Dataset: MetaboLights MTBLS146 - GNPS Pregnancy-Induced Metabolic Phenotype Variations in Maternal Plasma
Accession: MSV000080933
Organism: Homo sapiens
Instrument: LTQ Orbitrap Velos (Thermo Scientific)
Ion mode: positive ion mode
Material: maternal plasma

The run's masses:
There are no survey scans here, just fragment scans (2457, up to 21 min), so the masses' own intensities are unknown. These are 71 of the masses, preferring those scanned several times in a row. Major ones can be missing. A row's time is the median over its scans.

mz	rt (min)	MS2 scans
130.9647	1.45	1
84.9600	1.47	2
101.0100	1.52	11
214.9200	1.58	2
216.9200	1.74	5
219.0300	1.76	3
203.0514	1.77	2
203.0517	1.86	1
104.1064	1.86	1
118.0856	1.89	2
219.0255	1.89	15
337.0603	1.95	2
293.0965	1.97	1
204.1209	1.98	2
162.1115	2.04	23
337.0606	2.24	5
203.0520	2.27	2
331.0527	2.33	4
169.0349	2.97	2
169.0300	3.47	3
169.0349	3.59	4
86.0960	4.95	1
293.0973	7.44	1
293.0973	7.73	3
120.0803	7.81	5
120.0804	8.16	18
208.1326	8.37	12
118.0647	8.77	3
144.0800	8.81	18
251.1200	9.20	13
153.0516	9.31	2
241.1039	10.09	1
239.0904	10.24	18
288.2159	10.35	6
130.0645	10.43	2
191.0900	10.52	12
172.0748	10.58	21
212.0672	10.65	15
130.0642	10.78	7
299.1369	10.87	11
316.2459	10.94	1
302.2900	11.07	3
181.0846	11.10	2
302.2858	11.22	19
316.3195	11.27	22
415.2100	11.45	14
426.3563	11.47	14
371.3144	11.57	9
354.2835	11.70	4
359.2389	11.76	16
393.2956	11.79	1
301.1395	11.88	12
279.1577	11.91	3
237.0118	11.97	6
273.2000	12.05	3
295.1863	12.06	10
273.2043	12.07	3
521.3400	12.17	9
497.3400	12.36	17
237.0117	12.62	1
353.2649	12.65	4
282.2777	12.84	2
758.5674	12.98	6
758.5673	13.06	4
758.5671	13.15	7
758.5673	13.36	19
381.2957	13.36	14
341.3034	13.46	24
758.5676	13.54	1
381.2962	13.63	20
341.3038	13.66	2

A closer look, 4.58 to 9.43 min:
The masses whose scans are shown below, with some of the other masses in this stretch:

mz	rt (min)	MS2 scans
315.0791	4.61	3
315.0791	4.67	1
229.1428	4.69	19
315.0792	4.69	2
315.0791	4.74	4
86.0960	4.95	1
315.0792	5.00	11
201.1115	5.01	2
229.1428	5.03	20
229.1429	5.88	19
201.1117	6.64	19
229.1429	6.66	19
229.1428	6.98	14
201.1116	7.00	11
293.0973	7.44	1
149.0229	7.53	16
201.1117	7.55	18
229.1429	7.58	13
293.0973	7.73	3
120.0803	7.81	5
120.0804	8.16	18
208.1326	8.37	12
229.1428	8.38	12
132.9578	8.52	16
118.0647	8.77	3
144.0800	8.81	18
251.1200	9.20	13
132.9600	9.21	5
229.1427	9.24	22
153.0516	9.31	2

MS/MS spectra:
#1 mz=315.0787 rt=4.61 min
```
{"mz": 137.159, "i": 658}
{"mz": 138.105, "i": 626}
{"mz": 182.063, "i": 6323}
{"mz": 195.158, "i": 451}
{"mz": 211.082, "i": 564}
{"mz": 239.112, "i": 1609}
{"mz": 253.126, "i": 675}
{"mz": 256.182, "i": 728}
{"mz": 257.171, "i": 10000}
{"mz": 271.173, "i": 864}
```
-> Best ion formula, uncertain: C10H16N2NaO8+. This scan alone may not settle the call. Some main peaks are unassigned, so the spectrum may be mixed.

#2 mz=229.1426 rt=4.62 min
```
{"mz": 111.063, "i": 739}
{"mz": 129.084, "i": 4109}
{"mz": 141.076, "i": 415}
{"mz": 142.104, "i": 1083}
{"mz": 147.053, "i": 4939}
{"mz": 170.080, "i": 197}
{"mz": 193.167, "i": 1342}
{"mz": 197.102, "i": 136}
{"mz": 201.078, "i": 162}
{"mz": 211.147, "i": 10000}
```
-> Best ion formula, uncertain: C12H21O4+. This scan alone may not settle the call. Some main peaks are unassigned, so the spectrum may be mixed.

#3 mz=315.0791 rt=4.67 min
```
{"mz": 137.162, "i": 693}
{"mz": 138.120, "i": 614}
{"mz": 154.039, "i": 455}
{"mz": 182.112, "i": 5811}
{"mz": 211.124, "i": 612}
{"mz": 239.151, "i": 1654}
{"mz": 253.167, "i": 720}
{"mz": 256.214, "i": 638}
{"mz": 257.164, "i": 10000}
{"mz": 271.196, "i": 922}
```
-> Best ion formula, uncertain: C10H16N2NaO8+. This scan alone may not settle the call. Some main peaks are unassigned, so the spectrum may be mixed.

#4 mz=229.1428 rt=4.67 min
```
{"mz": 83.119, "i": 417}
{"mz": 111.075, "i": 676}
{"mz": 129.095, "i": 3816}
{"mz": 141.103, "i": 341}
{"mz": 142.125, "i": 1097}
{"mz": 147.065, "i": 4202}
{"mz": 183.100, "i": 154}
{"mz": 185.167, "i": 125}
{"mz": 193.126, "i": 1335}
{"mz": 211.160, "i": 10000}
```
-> Best ion formula, uncertain: C12H21O4+. This scan alone may not settle the call. Some main peaks are unassigned, so the spectrum may be mixed.

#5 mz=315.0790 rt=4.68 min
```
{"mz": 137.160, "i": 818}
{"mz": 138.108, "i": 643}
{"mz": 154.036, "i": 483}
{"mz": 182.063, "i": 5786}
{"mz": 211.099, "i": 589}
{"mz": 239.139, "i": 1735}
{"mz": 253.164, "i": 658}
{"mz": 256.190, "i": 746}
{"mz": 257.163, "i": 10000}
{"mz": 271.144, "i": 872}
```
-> Best ion formula, uncertain: C10H16N2NaO8+. This scan alone may not settle the call. Some main peaks are unassigned, so the spectrum may be mixed.

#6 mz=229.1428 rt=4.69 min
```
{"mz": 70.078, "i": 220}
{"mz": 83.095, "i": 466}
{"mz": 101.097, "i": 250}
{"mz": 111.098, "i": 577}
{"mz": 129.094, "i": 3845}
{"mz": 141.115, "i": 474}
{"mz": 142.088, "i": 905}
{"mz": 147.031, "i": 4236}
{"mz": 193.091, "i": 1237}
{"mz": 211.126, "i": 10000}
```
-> Best ion formula, uncertain: C12H21O4+. This scan alone may not settle the call. Some main peaks are unassigned, so the spectrum may be mixed.

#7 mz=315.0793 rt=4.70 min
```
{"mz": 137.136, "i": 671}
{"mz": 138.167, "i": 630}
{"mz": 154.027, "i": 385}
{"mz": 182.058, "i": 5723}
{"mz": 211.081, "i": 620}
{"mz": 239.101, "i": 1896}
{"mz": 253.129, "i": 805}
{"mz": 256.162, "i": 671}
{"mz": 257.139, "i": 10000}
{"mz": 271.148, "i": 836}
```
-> Best ion formula, uncertain: C10H16N2NaO8+. This scan alone may not settle the call. Some main peaks are unassigned, so the spectrum may be mixed.

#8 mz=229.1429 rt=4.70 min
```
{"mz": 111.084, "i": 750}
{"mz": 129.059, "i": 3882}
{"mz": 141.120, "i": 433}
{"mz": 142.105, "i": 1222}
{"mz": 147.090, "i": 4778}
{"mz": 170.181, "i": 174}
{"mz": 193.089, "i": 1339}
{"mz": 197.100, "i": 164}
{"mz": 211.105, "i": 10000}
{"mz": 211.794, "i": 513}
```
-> Best ion formula, uncertain: C12H21O4+. This scan alone may not settle the call. Some main peaks are unassigned, so the spectrum may be mixed.

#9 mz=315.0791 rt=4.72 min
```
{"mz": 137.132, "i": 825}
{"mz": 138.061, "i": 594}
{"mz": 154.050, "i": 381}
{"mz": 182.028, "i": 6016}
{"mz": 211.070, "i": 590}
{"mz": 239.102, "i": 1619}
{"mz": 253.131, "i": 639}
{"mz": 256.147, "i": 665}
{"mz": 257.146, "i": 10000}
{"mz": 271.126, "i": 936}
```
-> Best ion formula, uncertain: C10H16N2NaO8+. This scan alone may not settle the call. Some main peaks are unassigned, so the spectrum may be mixed.

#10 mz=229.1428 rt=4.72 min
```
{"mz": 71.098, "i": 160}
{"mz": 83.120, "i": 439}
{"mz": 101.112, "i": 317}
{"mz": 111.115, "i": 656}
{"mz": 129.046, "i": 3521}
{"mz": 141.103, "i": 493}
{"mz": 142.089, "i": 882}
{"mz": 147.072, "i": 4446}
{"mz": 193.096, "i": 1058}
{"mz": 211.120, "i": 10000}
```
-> Best ion formula, uncertain: C12H21O4+. This scan alone may not settle the call. Some main peaks are unassigned, so the spectrum may be mixed.

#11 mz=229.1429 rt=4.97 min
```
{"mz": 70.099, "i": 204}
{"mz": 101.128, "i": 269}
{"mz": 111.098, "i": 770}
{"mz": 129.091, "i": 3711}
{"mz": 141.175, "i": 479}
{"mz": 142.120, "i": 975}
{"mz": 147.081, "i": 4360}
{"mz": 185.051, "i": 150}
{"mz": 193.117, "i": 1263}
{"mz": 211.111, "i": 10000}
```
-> Best ion formula, uncertain: C12H21O4+. This scan alone may not settle the call. Some main peaks are unassigned, so the spectrum may be mixed.

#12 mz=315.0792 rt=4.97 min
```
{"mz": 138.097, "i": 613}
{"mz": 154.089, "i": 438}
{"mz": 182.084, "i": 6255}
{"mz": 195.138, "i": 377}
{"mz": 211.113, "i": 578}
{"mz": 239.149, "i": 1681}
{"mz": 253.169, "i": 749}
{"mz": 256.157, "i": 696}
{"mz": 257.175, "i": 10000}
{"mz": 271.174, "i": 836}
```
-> Best ion formula, uncertain: C10H16N2NaO8+. This scan alone may not settle the call. Some main peaks are unassigned, so the spectrum may be mixed.

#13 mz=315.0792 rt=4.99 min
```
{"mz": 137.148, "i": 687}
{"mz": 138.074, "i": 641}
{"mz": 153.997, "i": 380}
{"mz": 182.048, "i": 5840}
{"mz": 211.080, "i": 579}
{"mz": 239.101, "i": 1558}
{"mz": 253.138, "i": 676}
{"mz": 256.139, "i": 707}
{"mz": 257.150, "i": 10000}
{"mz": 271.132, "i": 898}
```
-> Best ion formula, uncertain: C10H16N2NaO8+. This scan alone may not settle the call. Some main peaks are unassigned, so the spectrum may be mixed.

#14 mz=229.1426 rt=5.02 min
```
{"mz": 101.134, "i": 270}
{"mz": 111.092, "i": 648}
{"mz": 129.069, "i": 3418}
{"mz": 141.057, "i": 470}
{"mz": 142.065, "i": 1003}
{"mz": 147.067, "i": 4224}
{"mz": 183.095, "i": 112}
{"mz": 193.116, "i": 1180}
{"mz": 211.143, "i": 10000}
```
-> Best ion formula, uncertain: C12H21O4+. This scan alone may not settle the call. Some main peaks are unassigned, so the spectrum may be mixed.

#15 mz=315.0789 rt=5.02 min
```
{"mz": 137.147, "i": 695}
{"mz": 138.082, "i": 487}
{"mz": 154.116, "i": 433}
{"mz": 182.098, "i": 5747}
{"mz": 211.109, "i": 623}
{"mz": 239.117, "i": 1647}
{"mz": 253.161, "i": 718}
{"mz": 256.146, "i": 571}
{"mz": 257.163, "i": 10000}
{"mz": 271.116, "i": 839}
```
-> Best ion formula, uncertain: C10H16N2NaO8+. This scan alone may not settle the call. Some main peaks are unassigned, so the spectrum may be mixed.

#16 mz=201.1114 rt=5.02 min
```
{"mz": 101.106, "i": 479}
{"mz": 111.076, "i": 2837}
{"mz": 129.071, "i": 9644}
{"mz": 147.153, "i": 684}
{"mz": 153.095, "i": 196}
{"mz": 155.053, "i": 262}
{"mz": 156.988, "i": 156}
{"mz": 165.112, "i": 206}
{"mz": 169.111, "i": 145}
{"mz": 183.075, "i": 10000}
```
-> Best ion formula, uncertain: C10H17O4+. This scan alone may not settle the call. Some main peaks are unassigned, so the spectrum may be mixed.

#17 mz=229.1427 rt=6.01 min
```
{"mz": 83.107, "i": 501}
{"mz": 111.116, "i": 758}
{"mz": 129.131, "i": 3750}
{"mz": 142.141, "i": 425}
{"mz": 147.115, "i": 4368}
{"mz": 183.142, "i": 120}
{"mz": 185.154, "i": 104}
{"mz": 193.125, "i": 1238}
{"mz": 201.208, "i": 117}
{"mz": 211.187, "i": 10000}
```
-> Best ion formula, uncertain: C12H21O4+. This scan alone may not settle the call. Some main peaks are unassigned, so the spectrum may be mixed.

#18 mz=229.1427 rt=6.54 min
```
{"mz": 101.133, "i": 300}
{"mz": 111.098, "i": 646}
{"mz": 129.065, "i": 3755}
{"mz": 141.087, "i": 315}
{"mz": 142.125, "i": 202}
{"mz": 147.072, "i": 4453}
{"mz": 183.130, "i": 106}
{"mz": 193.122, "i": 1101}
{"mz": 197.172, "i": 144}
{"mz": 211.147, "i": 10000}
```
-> Best ion formula, uncertain: C12H21O4+. This scan alone may not settle the call. Some main peaks are unassigned, so the spectrum may be mixed.

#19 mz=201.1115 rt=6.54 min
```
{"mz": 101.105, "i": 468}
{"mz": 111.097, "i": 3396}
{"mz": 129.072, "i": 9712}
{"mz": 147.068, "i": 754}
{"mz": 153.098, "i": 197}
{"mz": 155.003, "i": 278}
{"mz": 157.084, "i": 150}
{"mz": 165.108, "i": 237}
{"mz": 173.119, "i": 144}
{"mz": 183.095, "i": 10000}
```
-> Best ion formula, uncertain: C10H17O4+. This scan alone may not settle the call. Some main peaks are unassigned, so the spectrum may be mixed.

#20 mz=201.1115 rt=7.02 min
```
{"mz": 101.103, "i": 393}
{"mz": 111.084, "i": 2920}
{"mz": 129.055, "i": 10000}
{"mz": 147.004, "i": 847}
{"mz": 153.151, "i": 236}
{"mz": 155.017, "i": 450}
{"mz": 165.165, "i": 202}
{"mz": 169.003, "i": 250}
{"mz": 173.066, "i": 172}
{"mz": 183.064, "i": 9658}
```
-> Best ion formula, uncertain: C10H17O4+. This scan alone may not settle the call. Some main peaks are unassigned, so the spectrum may be mixed.

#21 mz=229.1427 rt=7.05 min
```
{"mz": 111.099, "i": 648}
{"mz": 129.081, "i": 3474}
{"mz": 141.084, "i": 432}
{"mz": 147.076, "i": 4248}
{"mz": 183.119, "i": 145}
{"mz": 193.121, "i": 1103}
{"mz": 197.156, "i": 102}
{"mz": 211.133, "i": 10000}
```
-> Best ion formula, uncertain: C12H21O4+. This scan alone may not settle the call. Confidence 0.78.
Peak formulas, by exact mass:
- 211.133 = C12H19O3+
- 193.121 = C12H17O2+

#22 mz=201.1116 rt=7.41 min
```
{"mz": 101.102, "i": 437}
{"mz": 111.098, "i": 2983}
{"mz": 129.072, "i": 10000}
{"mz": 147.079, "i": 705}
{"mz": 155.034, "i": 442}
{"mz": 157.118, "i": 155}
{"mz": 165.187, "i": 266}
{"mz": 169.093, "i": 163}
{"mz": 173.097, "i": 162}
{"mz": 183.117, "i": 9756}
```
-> Best ion formula, uncertain: C10H17O4+. This scan alone may not settle the call. Some main peaks are unassigned, so the spectrum may be mixed.

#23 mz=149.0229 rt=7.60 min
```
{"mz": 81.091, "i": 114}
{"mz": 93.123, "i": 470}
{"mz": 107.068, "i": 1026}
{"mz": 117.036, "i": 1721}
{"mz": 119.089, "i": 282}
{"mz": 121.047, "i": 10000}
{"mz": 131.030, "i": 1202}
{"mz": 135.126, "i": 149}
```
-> Best ion formula, uncertain: C8H5O3+. This scan alone may not settle the call. Some main peaks are unassigned, so the spectrum may be mixed.

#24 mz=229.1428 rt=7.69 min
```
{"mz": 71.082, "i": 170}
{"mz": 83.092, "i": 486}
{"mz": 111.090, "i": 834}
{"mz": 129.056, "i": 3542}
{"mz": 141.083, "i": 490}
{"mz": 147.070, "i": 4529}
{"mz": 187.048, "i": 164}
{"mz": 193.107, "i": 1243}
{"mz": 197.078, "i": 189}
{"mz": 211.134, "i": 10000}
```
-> Best ion formula, uncertain: C12H21O4+. This scan alone may not settle the call. Confidence 0.84.
Peak formulas, by exact mass:
- 211.134 = C12H19O3+
- 129.056 = C6H9O3+

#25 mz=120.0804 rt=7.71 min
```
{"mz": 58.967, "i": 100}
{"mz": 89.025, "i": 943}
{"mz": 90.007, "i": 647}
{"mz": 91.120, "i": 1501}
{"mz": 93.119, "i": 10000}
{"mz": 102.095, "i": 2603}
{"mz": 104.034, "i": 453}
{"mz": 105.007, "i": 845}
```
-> Best ion formula, uncertain: C8H10N+. This scan alone may not settle the call. Some main peaks are unassigned, so the spectrum may be mixed.

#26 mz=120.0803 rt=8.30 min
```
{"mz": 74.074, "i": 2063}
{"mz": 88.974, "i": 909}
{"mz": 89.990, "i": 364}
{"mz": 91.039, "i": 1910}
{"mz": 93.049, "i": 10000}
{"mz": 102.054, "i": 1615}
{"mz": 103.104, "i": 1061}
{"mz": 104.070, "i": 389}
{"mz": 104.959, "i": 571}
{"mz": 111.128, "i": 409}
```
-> Best ion formula, uncertain: C8H10N+. This scan alone may not settle the call. Some main peaks are unassigned, so the spectrum may be mixed.

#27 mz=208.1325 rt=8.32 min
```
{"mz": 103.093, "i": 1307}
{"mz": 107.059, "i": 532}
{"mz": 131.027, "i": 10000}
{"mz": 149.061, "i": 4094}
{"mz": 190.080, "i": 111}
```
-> Best ion formula, uncertain: C12H18NO2+. This scan alone may not settle the call. Some main peaks are unassigned, so the spectrum may be mixed.

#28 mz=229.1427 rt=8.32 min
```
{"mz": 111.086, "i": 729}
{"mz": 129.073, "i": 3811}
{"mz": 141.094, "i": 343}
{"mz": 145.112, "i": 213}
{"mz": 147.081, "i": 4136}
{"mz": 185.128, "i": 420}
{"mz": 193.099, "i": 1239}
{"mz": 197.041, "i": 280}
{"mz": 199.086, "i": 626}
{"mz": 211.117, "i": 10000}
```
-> Best ion formula, uncertain: C12H21O4+. This scan alone may not settle the call. Some main peaks are unassigned, so the spectrum may be mixed.

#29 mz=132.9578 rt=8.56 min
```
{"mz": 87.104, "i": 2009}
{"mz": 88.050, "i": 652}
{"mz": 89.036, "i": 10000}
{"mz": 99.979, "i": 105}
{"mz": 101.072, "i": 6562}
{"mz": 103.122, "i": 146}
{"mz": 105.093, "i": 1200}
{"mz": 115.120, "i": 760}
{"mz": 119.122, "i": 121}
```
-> Reads as inorganic or metal-containing ion. This scan alone may not settle the call. Confidence 0.67.

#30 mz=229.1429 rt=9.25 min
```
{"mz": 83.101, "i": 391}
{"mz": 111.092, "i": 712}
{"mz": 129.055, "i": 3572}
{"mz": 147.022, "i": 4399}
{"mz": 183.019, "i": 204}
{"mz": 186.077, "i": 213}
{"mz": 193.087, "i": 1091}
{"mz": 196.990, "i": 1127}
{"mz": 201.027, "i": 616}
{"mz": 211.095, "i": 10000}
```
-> Best ion formula, uncertain: C12H21O4+. This scan alone may not settle the call. Some main peaks are unassigned, so the spectrum may be mixed.

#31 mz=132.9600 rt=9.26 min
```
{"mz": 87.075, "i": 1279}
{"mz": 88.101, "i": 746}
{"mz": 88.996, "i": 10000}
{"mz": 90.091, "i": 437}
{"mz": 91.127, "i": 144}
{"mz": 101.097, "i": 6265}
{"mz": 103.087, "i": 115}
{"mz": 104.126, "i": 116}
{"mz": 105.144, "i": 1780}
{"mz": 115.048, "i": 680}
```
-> Reads as inorganic or metal-containing ion. This scan alone may not settle the call. Confidence 0.78.

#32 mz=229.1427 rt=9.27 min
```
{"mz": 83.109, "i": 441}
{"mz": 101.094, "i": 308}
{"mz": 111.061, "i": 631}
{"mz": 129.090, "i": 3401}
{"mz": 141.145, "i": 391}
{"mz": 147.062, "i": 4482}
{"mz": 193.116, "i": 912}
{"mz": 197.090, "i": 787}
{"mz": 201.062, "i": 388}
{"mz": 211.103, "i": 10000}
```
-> Ion formula C12H21O4+; adduct and structure open. This scan alone may not settle the call. Some main peaks are unassigned, so the spectrum may be mixed.

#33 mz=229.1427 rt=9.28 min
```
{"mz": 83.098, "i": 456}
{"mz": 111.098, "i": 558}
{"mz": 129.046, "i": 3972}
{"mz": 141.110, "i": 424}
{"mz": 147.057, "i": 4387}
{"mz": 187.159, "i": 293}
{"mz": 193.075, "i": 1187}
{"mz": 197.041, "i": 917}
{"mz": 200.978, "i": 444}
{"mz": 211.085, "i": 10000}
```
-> Ion formula C12H21O4+; adduct and structure open. This scan alone may not settle the call. Some main peaks are unassigned, so the spectrum may be mixed.

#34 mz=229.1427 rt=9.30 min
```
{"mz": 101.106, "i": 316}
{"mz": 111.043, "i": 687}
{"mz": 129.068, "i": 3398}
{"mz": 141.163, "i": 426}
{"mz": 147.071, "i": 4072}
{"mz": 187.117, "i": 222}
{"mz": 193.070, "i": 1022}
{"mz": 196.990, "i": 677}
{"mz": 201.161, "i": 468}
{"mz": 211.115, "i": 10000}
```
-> Best ion formula, uncertain: C12H21O4+. This scan alone may not settle the call. Some main peaks are unassigned, so the spectrum may be mixed.

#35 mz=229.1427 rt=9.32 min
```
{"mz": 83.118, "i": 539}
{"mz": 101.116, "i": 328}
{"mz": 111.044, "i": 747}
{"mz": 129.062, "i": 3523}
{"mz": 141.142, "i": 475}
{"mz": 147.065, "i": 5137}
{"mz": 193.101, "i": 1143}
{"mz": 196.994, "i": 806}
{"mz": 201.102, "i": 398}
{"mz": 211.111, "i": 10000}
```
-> Best ion formula, uncertain: C12H21O4+. This scan alone may not settle the call. Some main peaks are unassigned, so the spectrum may be mixed.

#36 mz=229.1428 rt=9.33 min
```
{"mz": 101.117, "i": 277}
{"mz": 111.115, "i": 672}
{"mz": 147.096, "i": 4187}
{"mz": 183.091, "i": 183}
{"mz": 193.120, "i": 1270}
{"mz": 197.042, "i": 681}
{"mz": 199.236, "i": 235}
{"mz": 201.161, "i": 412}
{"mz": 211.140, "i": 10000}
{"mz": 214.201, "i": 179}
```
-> Best ion formula, uncertain: C12H21O4+. This scan alone may not settle the call. Some main peaks are unassigned, so the spectrum may be mixed.

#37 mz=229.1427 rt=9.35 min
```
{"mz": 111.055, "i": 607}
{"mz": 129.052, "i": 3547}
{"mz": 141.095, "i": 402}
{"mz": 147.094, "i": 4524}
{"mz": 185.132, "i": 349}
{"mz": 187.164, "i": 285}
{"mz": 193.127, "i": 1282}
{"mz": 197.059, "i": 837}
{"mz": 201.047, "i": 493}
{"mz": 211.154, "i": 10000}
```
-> Best ion formula, uncertain: C12H21O4+. This scan alone may not settle the call. Some main peaks are unassigned, so the spectrum may be mixed.

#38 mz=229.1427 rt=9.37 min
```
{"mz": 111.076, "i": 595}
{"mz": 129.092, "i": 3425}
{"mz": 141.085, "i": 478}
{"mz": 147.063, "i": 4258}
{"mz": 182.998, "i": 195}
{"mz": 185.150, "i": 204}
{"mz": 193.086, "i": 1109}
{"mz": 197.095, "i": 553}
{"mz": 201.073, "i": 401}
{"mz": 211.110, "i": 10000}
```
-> Best ion formula, uncertain: C12H21O4+. This scan alone may not settle the call. Some main peaks are unassigned, so the spectrum may be mixed.

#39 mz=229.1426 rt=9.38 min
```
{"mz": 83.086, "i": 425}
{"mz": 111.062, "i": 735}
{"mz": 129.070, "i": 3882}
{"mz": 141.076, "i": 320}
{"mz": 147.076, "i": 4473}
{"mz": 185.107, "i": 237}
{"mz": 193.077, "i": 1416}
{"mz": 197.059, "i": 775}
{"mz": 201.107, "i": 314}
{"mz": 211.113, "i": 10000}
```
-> Best ion formula, uncertain: C12H21O4+. This scan alone may not settle the call. Some main peaks are unassigned, so the spectrum may be mixed.

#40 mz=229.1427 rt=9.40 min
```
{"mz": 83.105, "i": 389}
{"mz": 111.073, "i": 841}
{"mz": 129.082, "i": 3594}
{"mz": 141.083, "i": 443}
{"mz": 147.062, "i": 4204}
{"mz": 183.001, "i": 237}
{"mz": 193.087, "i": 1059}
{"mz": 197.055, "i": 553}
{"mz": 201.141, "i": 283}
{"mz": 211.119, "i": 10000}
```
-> Best ion formula, uncertain: C12H21O4+. This scan alone may not settle the call. Some main peaks are unassigned, so the spectrum may be mixed.

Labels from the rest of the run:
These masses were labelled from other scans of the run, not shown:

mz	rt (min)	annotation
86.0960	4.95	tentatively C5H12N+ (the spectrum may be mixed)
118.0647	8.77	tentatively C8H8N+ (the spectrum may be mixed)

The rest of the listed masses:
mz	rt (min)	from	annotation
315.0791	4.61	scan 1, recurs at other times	tentatively C10H16N2NaO8+ (the spectrum may be mixed) (perhaps background, or a peak's tail)
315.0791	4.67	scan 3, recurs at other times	tentatively C10H16N2NaO8+ (the spectrum may be mixed) (perhaps background, or a peak's tail)
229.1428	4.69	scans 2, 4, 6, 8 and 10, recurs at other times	tentatively C12H21O4+ (the spectrum may be mixed) (perhaps background, or a peak's tail)
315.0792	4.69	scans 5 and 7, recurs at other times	tentatively C10H16N2NaO8+ (the spectrum may be mixed) (perhaps background, or a peak's tail)
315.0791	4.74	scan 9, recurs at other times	tentatively C10H16N2NaO8+ (the spectrum may be mixed) (perhaps background, or a peak's tail)
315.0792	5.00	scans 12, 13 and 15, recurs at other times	tentatively C10H16N2NaO8+ (the spectrum may be mixed) (perhaps background, or a peak's tail)
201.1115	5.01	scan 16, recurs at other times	tentatively C10H17O4+ (the spectrum may be mixed) (perhaps background, or a peak's tail)
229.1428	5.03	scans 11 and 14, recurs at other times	tentatively C12H21O4+ (the spectrum may be mixed) (perhaps background, or a peak's tail)
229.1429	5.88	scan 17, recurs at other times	tentatively C12H21O4+ (the spectrum may be mixed) (perhaps background, or a peak's tail)
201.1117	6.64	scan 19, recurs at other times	tentatively C10H17O4+ (the spectrum may be mixed) (perhaps background, or a peak's tail)
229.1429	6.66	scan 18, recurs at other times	tentatively C12H21O4+ (the spectrum may be mixed) (perhaps background, or a peak's tail)
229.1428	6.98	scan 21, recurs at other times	tentatively C12H21O4+ (perhaps background, or a peak's tail)
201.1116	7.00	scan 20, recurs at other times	tentatively C10H17O4+ (the spectrum may be mixed) (perhaps background, or a peak's tail)
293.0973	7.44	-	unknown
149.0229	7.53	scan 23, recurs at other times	tentatively C8H5O3+ (the spectrum may be mixed) (perhaps background, or a peak's tail)
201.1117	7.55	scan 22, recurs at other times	tentatively C10H17O4+ (the spectrum may be mixed) (perhaps background, or a peak's tail)
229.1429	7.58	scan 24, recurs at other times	tentatively C12H21O4+ (perhaps background, or a peak's tail)
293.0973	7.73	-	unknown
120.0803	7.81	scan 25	tentatively C8H10N+ (the spectrum may be mixed)
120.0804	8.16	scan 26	tentatively C8H10N+ (the spectrum may be mixed)
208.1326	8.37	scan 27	tentatively C12H18NO2+ (the spectrum may be mixed)
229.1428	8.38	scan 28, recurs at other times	tentatively C12H21O4+ (the spectrum may be mixed) (perhaps background, or a peak's tail)
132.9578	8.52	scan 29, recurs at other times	probably an inorganic or metal-containing ion (perhaps background, or a peak's tail)
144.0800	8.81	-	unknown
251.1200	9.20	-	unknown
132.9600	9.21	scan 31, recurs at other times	probably an inorganic or metal-containing ion (perhaps background, or a peak's tail)
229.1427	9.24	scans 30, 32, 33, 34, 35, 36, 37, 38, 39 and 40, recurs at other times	tentatively C12H21O4+ (the spectrum may be mixed) (perhaps background, or a peak's tail)
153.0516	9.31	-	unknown